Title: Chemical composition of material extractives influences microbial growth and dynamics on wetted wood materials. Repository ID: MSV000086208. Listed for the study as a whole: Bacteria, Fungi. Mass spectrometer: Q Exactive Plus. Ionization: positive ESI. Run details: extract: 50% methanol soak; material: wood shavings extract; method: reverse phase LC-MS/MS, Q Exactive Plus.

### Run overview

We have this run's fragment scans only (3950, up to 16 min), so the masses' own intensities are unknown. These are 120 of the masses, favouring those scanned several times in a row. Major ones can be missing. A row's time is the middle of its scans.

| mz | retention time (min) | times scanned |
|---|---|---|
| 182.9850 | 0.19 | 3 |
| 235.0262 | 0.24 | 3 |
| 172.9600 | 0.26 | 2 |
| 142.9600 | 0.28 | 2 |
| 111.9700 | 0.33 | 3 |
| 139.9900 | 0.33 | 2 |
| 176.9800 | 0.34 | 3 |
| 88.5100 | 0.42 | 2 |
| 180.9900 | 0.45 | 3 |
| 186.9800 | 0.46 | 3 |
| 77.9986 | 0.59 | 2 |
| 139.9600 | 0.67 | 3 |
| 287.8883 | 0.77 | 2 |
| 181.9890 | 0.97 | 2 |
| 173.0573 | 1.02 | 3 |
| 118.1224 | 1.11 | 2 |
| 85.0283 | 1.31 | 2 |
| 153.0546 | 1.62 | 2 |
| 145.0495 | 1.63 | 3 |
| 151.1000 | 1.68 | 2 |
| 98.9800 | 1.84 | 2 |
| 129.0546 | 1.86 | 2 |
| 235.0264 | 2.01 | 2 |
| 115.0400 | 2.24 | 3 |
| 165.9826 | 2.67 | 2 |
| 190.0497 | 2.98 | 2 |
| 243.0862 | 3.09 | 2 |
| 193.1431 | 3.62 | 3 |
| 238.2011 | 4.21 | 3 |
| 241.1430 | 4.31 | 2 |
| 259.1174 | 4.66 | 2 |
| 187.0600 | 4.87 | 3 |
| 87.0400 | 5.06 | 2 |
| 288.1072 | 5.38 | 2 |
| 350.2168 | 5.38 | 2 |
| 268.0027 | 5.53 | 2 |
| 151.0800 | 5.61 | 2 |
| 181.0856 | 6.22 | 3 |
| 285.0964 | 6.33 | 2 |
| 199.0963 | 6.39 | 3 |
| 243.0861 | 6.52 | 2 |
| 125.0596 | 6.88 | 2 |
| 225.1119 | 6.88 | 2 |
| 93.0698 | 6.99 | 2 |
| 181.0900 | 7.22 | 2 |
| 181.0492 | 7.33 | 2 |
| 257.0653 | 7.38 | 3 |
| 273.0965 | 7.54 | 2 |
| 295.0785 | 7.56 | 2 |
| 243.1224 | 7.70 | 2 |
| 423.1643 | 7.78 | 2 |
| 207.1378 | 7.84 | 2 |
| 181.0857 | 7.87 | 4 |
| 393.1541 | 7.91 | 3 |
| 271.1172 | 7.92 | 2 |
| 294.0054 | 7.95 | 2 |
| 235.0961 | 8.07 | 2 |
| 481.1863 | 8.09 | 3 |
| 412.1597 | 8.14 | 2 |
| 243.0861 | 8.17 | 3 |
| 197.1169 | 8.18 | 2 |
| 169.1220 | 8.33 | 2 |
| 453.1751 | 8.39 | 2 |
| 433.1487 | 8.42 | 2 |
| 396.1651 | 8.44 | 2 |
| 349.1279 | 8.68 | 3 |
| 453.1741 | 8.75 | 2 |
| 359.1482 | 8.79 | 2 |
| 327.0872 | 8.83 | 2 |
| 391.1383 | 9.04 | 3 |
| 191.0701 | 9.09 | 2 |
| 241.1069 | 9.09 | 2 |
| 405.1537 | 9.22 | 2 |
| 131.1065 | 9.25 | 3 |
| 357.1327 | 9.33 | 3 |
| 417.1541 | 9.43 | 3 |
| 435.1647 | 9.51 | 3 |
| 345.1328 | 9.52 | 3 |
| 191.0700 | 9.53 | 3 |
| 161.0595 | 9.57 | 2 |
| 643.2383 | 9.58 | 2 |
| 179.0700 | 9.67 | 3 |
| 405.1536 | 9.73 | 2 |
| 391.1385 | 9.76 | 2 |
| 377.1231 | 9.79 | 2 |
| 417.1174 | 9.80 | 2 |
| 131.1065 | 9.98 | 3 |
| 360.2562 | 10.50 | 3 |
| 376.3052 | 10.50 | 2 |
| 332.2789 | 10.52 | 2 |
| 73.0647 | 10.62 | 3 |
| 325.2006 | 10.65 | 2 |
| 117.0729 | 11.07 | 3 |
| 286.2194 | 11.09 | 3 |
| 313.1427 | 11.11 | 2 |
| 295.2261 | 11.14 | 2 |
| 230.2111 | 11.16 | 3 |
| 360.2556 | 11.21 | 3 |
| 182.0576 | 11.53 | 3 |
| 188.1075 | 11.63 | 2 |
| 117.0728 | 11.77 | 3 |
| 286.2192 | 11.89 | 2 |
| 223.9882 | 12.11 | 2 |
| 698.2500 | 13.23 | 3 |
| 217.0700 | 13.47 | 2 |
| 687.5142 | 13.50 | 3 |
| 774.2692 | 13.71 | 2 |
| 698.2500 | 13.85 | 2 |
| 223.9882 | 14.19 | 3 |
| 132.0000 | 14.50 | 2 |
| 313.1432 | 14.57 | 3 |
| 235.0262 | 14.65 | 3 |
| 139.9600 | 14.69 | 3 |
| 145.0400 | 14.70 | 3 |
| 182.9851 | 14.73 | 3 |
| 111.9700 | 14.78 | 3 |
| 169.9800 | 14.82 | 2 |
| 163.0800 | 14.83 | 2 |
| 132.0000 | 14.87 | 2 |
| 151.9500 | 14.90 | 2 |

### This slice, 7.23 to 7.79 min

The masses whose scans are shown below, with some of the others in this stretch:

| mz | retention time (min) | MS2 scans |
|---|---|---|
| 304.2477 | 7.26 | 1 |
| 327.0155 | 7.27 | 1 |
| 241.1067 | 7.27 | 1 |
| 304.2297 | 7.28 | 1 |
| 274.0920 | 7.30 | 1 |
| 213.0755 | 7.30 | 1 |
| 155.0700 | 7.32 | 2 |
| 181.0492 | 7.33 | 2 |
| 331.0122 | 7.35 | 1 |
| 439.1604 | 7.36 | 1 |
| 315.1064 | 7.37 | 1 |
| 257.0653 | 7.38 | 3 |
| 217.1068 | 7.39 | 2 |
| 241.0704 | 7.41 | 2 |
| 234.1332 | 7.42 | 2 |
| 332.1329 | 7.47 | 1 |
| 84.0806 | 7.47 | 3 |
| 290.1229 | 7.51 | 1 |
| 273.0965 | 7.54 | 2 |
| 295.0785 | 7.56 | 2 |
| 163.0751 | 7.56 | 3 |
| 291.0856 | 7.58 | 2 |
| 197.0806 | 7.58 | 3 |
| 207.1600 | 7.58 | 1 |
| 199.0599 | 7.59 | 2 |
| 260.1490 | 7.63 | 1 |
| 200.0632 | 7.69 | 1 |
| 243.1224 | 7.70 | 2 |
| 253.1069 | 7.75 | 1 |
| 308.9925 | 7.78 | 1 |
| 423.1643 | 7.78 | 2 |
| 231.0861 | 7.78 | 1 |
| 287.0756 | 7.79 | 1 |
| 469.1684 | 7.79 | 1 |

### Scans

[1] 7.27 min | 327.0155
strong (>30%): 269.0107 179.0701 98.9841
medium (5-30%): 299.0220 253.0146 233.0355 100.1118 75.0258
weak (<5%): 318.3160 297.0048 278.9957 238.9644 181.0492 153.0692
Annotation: Neutral losses: CO to 299.0220. Low-mass fragments fit 100.1118 C6H14N+. Formula: undetermined. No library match.

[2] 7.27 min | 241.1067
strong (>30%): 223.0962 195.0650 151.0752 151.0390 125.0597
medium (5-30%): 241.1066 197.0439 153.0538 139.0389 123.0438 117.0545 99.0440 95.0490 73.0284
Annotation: Likely formula C12H16O5 ([M+H]+, ion C12H17O5+).
Fragment ions: m/z 241.1066 C12H17O5+ precursor; m/z 223.0962 C12H15O4+; m/z 197.0439 C9H9O5+; m/z 195.0650 C10H11O4+; m/z 153.0538 C8H9O3+; m/z 151.0752 C9H11O2+; m/z 151.0390 C8H7O3+; m/z 139.0389 C7H7O3+; m/z 125.0597 C7H9O2+; m/z 123.0438 C7H7O2+; m/z 117.0545 C5H9O3+; m/z 99.0440 C5H7O2+; m/z 95.0490 C6H7O+; m/z 73.0284 C3H5O2+

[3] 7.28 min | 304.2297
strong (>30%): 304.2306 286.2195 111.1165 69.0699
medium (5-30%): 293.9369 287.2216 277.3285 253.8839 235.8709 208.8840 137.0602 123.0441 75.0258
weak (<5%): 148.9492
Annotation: Neutral losses: H2O to 286.2195. Low-mass fragments fit 111.1165 C8H15+, 69.0699 C5H9+. Tentative formulas, best first: C16H34NO2S+ 0.38. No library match.

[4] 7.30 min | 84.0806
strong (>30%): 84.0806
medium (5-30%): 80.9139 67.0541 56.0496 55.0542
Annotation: Likely formula C5H9N ([M+H]+, ion C5H10N+).
Candidates for C5H9N [M+H]+, with the chance of each: 1,4-dimethyl-2-azabicyclo[1.1.0]butane, CC1C2NC12C, p=0.34; 4-ethyl-2-azabicyclo[1.1.0]butane, CCC1C2NC12, p=0.10; 1,2,3,6-Tetrahydropyridine, C1=CCNCC1, p=0.09; other, p=0.47
Fragment ions: m/z 84.0806 C5H10N+ precursor; m/z 67.0541 C5H7+; m/z 56.0496 C3H6N+; m/z 55.0542 C4H7+

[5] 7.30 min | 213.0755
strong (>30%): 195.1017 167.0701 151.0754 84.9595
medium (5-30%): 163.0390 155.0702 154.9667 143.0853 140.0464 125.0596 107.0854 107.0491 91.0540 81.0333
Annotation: Likely formula C10H12O5 ([M+H]+, ion C10H13O5+).
Fragment ions: m/z 167.0701 C9H11O3+; m/z 163.0390 C9H7O3+; m/z 155.0702 C8H11O3+; m/z 151.0754 C9H11O2+; m/z 125.0596 C7H9O2+; m/z 107.0854 C8H11+; m/z 107.0491 C7H7O+; m/z 91.0540 C7H7+; m/z 81.0333 C5H5O+

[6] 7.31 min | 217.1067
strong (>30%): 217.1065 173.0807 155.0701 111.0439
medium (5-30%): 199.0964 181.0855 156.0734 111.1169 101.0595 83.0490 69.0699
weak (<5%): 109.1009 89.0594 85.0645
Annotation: Composition C10H17O5+; not identified further.
Fragment ions: m/z 217.1065 C10H17O5+ precursor; m/z 199.0964 C10H15O4+; m/z 181.0855 C10H13O3+; m/z 173.0807 C8H13O4+; m/z 155.0701 C8H11O3+; m/z 111.1169 C8H15+; m/z 111.0439 C6H7O2+; m/z 109.1009 C8H13+; m/z 101.0595 C5H9O2+; m/z 83.0490 C5H7O+; m/z 69.0699 C5H9+

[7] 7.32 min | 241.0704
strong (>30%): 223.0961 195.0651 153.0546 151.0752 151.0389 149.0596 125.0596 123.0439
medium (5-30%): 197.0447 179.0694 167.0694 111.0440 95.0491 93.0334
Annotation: Composition C11H13O6+; not identified further.
Fragment ions: m/z 197.0447 C9H9O5+; m/z 195.0651 C10H11O4+; m/z 179.0694 C10H11O3+; m/z 167.0694 C9H11O3+; m/z 153.0546 C8H9O3+; m/z 151.0752 C9H11O2+; m/z 151.0389 C8H7O3+; m/z 149.0596 C9H9O2+; m/z 125.0596 C7H9O2+; m/z 123.0439 C7H7O2+; m/z 111.0440 C6H7O2+; m/z 95.0491 C6H7O+; m/z 93.0334 C6H5O+

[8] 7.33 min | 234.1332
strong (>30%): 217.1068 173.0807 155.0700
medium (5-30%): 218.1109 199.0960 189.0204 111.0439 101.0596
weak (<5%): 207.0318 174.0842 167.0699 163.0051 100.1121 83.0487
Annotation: Composition C10H20NO5+; not identified further.
Fragment ions: m/z 217.1068 C10H17O5+; m/z 199.0960 C10H15O4+; m/z 173.0807 C8H13O4+; m/z 155.0700 C8H11O3+; m/z 111.0439 C6H7O2+; m/z 101.0596 C5H9O2+; m/z 83.0487 C5H7O+

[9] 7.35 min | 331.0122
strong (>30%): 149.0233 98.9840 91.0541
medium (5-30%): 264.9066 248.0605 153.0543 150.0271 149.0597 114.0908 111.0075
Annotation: Low-mass fragments fit 111.0075 C5H3O3+, 91.0541 C7H7+. Possible markers: 91.0541 (benzyl or tropylium). Formula: undetermined. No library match.

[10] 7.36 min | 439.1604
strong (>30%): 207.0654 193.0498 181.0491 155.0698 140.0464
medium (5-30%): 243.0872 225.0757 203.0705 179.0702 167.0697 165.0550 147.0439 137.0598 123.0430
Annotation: Likely formula C21H26O10 ([M+H]+, ion C21H27O10+).
Fragment ions: m/z 243.0872 C11H15O6+; m/z 225.0757 C11H13O5+; m/z 207.0654 C11H11O4+; m/z 203.0705 C12H11O3+; m/z 193.0498 C10H9O4+; m/z 181.0491 C9H9O4+; m/z 179.0702 C10H11O3+; m/z 167.0697 C9H11O3+; m/z 165.0550 C9H9O3+; m/z 155.0698 C8H11O3+; m/z 147.0439 C9H7O2+; m/z 137.0598 C8H9O2+; m/z 123.0430 C7H7O2+

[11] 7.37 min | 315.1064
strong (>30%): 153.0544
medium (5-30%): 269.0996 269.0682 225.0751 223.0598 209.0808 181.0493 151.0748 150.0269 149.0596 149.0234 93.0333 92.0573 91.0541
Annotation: Ion formula probably C14H19O8+.
Fragment ions: m/z 269.0996 C13H17O6+; m/z 225.0751 C11H13O5+; m/z 223.0598 C11H11O5+; m/z 209.0808 C11H13O4+; m/z 181.0493 C9H9O4+; m/z 153.0544 C8H9O3+; m/z 151.0748 C9H11O2+; m/z 149.0596 C9H9O2+; m/z 149.0234 C8H5O3+; m/z 93.0333 C6H5O+; m/z 91.0541 C7H7+

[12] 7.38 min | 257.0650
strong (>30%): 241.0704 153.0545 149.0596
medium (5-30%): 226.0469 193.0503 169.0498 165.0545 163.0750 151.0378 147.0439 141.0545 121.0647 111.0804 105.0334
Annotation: Likely formula C11H12O7 ([M+H]+, ion C11H13O7+).
Fragment ions: m/z 193.0503 C10H9O4+; m/z 169.0498 C8H9O4+; m/z 165.0545 C9H9O3+; m/z 153.0545 C8H9O3+; m/z 151.0378 C8H7O3+; m/z 149.0596 C9H9O2+; m/z 147.0439 C9H7O2+; m/z 141.0545 C7H9O3+; m/z 121.0647 C8H9O+; m/z 111.0804 C7H11O+; m/z 105.0334 C7H5O+

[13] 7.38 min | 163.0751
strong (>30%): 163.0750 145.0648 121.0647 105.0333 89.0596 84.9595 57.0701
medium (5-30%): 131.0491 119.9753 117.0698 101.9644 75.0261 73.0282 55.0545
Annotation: Composition C10H11O2+; not identified further.
Fragment ions: m/z 163.0750 C10H11O2+ precursor; m/z 145.0648 C10H9O+; m/z 131.0491 C9H7O+; m/z 121.0647 C8H9O+; m/z 117.0698 C9H9+; m/z 105.0333 C7H5O+; m/z 73.0282 C3H5O2+; m/z 55.0545 C4H7+

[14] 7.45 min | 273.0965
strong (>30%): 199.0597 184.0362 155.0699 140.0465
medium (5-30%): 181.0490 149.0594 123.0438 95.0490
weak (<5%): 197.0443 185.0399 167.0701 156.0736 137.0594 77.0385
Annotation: Likely formula C12H16O7 ([M+H]+, ion C12H17O7+). Class: Benzene and substituted derivatives.
Candidates for C12H16O7 [M+H]+, with the chance of each: COc1cc(C(=O)O)cc(OC)c1OCC(O)CO (in silico), p=0.13; 2,3-dihydroxypropyl 4-hydroxy-3,5-dimethoxybenzoate, COc1cc(C(=O)OCC(O)CO)cc(OC)c1O, p=0.10; COc1cc(C(=O)OC(CO)CO)cc(OC)c1O, p=0.10; COc1cc(C(=O)O)cc(OC)c1OC(CO)CO (in silico), p=0.03; other, p=0.64
Fragment ions: m/z 199.0597 C9H11O5+; m/z 181.0490 C9H9O4+; m/z 155.0699 C8H11O3+; m/z 149.0594 C9H9O2+; m/z 137.0594 C8H9O2+; m/z 123.0438 C7H7O2+; m/z 95.0490 C6H7O+

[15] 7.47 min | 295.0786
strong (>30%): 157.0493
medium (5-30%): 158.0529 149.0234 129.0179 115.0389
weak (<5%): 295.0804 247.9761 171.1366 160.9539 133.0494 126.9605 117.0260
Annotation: Appears at about the same time as scan 14, and together they fit one molecule, C12H16O7, as [M+H]+ there and [M+Na]+ here. So this ion is probably C12H16NaO7+.
Fragment ions: m/z 295.0804 C12H16NaO7+ precursor; m/z 157.0493 C7H9O4+; m/z 149.0234 C8H5O3+; m/z 133.0494 C5H9O4+; m/z 129.0179 C5H5O4+; m/z 115.0389 C5H7O3+

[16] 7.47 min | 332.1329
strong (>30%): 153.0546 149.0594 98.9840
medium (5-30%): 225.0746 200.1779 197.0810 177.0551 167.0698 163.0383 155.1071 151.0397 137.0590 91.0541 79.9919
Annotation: Low-mass fragments fit 91.0541 C7H7+. Tentative formulas, best first: C12H23NNaO8+ 0.22. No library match.

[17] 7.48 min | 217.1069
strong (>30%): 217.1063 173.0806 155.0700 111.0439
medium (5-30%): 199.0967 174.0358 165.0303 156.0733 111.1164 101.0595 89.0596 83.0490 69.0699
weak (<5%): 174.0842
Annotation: Composition C10H17O5+; not identified further.
Fragment ions: m/z 217.1063 C10H17O5+ precursor; m/z 199.0967 C10H15O4+; m/z 173.0806 C8H13O4+; m/z 155.0700 C8H11O3+; m/z 111.1164 C8H15+; m/z 111.0439 C6H7O2+; m/z 101.0595 C5H9O2+; m/z 89.0596 C4H9O2+; m/z 83.0490 C5H7O+; m/z 69.0699 C5H9+

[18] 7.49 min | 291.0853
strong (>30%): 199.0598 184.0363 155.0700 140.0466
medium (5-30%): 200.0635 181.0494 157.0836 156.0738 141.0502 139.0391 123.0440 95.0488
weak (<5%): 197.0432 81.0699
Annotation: Likely formula C15H14O6 ([M+H]+, ion C15H15O6+).
Candidates for C15H14O6 [M+H]+, with the chance of each: epicatechin, Oc1cc(O)c2c(c1)OC(c1ccc(O)c(O)c1)C(O)C2, p=0.36; other, p=0.64
Fragment ions: m/z 199.0598 C9H11O5+; m/z 181.0494 C9H9O4+; m/z 155.0700 C8H11O3+; m/z 139.0391 C7H7O3+; m/z 123.0440 C7H7O2+; m/z 95.0488 C6H7O+

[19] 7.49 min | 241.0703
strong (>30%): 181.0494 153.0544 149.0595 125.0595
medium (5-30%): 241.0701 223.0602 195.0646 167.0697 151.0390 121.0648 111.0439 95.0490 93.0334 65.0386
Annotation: Likely formula C11H12O6 ([M+H]+, ion C11H13O6+).
Fragment ions: m/z 241.0701 C11H13O6+ precursor; m/z 223.0602 C11H11O5+; m/z 195.0646 C10H11O4+; m/z 181.0494 C9H9O4+; m/z 167.0697 C9H11O3+; m/z 153.0544 C8H9O3+; m/z 151.0390 C8H7O3+; m/z 149.0595 C9H9O2+; m/z 125.0595 C7H9O2+; m/z 121.0648 C8H9O+; m/z 111.0439 C6H7O2+; m/z 95.0490 C6H7O+; m/z 93.0334 C6H5O+; m/z 65.0386 C5H5+

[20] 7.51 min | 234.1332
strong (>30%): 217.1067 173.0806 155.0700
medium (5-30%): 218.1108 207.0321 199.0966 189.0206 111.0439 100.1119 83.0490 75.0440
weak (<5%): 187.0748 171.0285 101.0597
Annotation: Composition C10H20NO5+; not identified further.
Fragment ions: m/z 217.1067 C10H17O5+; m/z 199.0966 C10H15O4+; m/z 173.0806 C8H13O4+; m/z 155.0700 C8H11O3+; m/z 111.0439 C6H7O2+; m/z 101.0597 C5H9O2+; m/z 83.0490 C5H7O+; m/z 75.0440 C3H7O2+

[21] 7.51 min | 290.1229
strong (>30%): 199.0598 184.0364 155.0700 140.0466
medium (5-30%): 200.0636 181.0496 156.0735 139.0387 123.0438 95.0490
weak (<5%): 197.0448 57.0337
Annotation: Comes out with scan 14, and the two masses fit one molecule, C12H16O7, as [M+H]+ there and [M+NH4]+ here. That would make the ion C12H20NO7+.
Fragment ions: m/z 199.0598 C9H11O5+; m/z 181.0496 C9H9O4+; m/z 155.0700 C8H11O3+; m/z 139.0387 C7H7O3+; m/z 123.0438 C7H7O2+; m/z 95.0490 C6H7O+

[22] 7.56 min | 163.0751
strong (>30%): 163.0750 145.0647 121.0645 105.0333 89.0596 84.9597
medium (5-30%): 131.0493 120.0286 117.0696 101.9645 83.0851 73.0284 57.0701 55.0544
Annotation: Composition C10H11O2+; not identified further.
Fragment ions: m/z 163.0750 C10H11O2+ precursor; m/z 145.0647 C10H9O+; m/z 131.0493 C9H7O+; m/z 121.0645 C8H9O+; m/z 117.0696 C9H9+; m/z 105.0333 C7H5O+; m/z 73.0284 C3H5O2+; m/z 55.0544 C4H7+

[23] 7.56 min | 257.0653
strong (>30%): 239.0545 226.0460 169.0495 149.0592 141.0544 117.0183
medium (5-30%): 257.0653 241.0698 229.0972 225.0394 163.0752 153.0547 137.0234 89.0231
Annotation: Ion formula probably C11H13O7+.
Fragment ions: m/z 257.0653 C11H13O7+ precursor; m/z 239.0545 C11H11O6+; m/z 225.0394 C10H9O6+; m/z 169.0495 C8H9O4+; m/z 153.0547 C8H9O3+; m/z 149.0592 C9H9O2+; m/z 141.0544 C7H9O3+; m/z 137.0234 C7H5O3+; m/z 117.0183 C4H5O4+; m/z 89.0231 C3H5O3+

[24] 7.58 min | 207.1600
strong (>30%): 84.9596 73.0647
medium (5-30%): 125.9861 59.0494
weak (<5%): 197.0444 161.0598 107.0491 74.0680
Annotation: Likely formula C10H22O4 ([M+H]+, ion C10H23O4+). Class: Organooxygen compounds.
Candidates for C10H22O4 [M+H]+, with the chance of each: COCC(C)OCC(C)OCC(C)O, p=0.32; 2-[2-(2-methoxypropoxy)propoxy]propan-1-ol, COC(C)COC(C)COC(C)CO, p=0.11; 2-[1-(1-methoxypropan-2-yloxy)propan-2-yloxy]propan-1-ol, COCC(C)OCC(C)OC(C)CO, p=0.04; 1-[1-(2-methoxypropoxy)propan-2-yloxy]propan-2-ol, COC(C)COCC(C)OCC(C)O, p=0.04; other, p=0.49
Fragment ions: m/z 73.0647 C4H9O+; m/z 59.0494 C3H7O+

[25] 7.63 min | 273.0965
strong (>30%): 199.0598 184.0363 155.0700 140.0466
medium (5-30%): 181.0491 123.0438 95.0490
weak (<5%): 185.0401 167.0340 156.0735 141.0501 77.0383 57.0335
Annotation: Likely formula C12H16O7 ([M+H]+, ion C12H17O7+). Class: Benzene and substituted derivatives.
Candidates for C12H16O7 [M+H]+, with the chance of each: COc1cc(C(=O)O)cc(OC)c1OCC(O)CO (in silico), p=0.13; 2,3-dihydroxypropyl 4-hydroxy-3,5-dimethoxybenzoate, COc1cc(C(=O)OCC(O)CO)cc(OC)c1O, p=0.10; COc1cc(C(=O)OC(CO)CO)cc(OC)c1O, p=0.10; COc1cc(C(=O)O)cc(OC)c1OC(CO)CO (in silico), p=0.03; other, p=0.64
Fragment ions: m/z 199.0598 C9H11O5+; m/z 181.0491 C9H9O4+; m/z 155.0700 C8H11O3+; m/z 123.0438 C7H7O2+; m/z 95.0490 C6H7O+

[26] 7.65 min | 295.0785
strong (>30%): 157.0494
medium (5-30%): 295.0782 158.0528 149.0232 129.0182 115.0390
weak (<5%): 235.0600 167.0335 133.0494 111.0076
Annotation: Comes out with scan 14, and together they fit one molecule, C12H16O7, as [M+H]+ there and [M+Na]+ here. From this scan alone: Ion formula probably C14H15O7+.
Fragment ions: m/z 295.0782 C14H15O7+ precursor; m/z 157.0494 C7H9O4+; m/z 149.0232 C8H5O3+; m/z 129.0182 C5H5O4+; m/z 115.0390 C5H7O3+

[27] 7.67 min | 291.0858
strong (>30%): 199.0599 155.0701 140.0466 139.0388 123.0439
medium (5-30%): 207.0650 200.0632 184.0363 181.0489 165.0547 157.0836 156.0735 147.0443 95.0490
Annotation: Likely formula C15H14O6 ([M+H]+, ion C15H15O6+).
Candidates for C15H14O6 [M+H]+, with the chance of each: epicatechin, Oc1cc(O)c2c(c1)OC(c1ccc(O)c(O)c1)C(O)C2, p=0.36; other, p=0.64
Fragment ions: m/z 207.0650 C11H11O4+; m/z 199.0599 C9H11O5+; m/z 181.0489 C9H9O4+; m/z 165.0547 C9H9O3+; m/z 155.0701 C8H11O3+; m/z 147.0443 C9H7O2+; m/z 139.0388 C7H7O3+; m/z 123.0439 C7H7O2+; m/z 95.0490 C6H7O+

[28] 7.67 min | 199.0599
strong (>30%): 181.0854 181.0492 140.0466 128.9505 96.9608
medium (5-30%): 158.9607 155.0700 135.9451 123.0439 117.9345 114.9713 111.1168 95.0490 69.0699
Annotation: Likely formula C9H10O5 ([M+H]+, ion C9H11O5+).
Candidates for C9H10O5 [M+H]+, with the chance of each: Syringic acid, COc1cc(C(=O)O)cc(OC)c1O, p=0.16; 3-Hydroxy-4,5-dimethoxybenzoic acid, COc1cc(C(=O)O)cc(O)c1OC, p=0.14; other, p=0.70
Fragment ions: m/z 181.0492 C9H9O4+; m/z 155.0700 C8H11O3+; m/z 123.0439 C7H7O2+; m/z 95.0490 C6H7O+; m/z 69.0699 C5H9+

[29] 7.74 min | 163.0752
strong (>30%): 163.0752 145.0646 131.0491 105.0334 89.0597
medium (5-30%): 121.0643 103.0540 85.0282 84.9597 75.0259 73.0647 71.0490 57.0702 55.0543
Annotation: Composition C10H11O2+; not identified further.
Fragment ions: m/z 163.0752 C10H11O2+ precursor; m/z 145.0646 C10H9O+; m/z 131.0491 C9H7O+; m/z 121.0643 C8H9O+; m/z 105.0334 C7H5O+; m/z 103.0540 C8H7+; m/z 85.0282 C4H5O2+; m/z 71.0490 C4H7O+; m/z 55.0543 C4H7+

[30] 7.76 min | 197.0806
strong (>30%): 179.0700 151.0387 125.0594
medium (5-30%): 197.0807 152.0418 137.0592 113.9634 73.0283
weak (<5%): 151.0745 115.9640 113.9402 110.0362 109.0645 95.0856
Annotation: Composition C10H13O4+; not identified further. Class: Organooxygen compounds.
Fragment ions: m/z 197.0807 C10H13O4+ precursor; m/z 179.0700 C10H11O3+; m/z 151.0745 C9H11O2+; m/z 151.0387 C8H7O3+; m/z 137.0592 C8H9O2+; m/z 125.0594 C7H9O2+; m/z 95.0856 C7H11+; m/z 73.0283 C3H5O2+

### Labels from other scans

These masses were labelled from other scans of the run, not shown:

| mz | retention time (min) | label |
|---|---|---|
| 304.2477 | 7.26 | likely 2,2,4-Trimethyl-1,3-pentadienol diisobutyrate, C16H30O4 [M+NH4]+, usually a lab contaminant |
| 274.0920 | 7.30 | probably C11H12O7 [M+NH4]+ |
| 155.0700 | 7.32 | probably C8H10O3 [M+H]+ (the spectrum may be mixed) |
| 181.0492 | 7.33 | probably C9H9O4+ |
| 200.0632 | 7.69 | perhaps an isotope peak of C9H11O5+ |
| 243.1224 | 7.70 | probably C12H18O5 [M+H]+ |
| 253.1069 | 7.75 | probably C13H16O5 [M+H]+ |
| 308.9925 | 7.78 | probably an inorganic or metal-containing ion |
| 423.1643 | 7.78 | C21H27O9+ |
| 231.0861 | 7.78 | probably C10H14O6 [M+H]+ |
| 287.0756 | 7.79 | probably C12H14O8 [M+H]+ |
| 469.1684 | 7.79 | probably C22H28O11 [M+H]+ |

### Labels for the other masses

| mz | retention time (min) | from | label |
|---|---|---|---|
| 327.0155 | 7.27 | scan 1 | unlabelled |
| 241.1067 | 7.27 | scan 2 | probably C12H16O5 [M+H]+ |
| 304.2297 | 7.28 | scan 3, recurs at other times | unlabelled (perhaps background, or a peak's tail) |
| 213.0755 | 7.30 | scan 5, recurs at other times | probably C10H12O5 [M+H]+ (perhaps background, or a peak's tail) |
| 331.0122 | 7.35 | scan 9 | unlabelled |
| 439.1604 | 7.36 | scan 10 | probably C21H26O10 [M+H]+ |
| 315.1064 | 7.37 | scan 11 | tentatively C14H19O8+ |
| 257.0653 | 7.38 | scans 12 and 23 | probably C11H12O7 [M+H]+ |
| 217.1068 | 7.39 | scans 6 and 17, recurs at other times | C10H17O5+ (perhaps background, or a peak's tail) |
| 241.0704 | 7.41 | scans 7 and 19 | probably C11H12O6 [M+H]+ |
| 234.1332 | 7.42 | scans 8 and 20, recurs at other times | C10H20NO5+ (perhaps background, or a peak's tail) |
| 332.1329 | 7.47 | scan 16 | unlabelled |
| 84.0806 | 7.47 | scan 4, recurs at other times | probably C5H9N [M+H]+ (perhaps background, or a peak's tail) |
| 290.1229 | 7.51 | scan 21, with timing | probably [M+NH4]+ of the molecule that gives 273.0965 (C12H16O7) |
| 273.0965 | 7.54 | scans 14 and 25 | probably C12H16O7 [M+H]+ |
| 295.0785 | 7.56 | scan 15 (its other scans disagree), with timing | probably [M+Na]+ of the molecule that gives 273.0965 (C12H16O7) |
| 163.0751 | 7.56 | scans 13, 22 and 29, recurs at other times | C10H11O2+ (perhaps background, or a peak's tail) |
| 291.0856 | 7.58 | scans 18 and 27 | probably C15H14O6 [M+H]+ |
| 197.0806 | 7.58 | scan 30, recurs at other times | C10H13O4+ (perhaps background, or a peak's tail) |
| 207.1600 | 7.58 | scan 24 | probably C10H22O4 [M+H]+ |
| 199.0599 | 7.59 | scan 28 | probably C9H10O5 [M+H]+ |
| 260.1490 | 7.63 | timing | probably [M+NH4]+ of the molecule that gives 243.1224 (C12H18O5) |

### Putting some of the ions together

- At 7.54 min, 3 masses probably come from one molecule, C12H16O7: 273.0965 [M+H]+, 295.0785 [M+Na]+ and 290.1229 [M+NH4]+.
- At 7.70 min, 2 masses probably come from one molecule, C12H18O5: 243.1224 [M+H]+ and 260.1490 [M+NH4]+.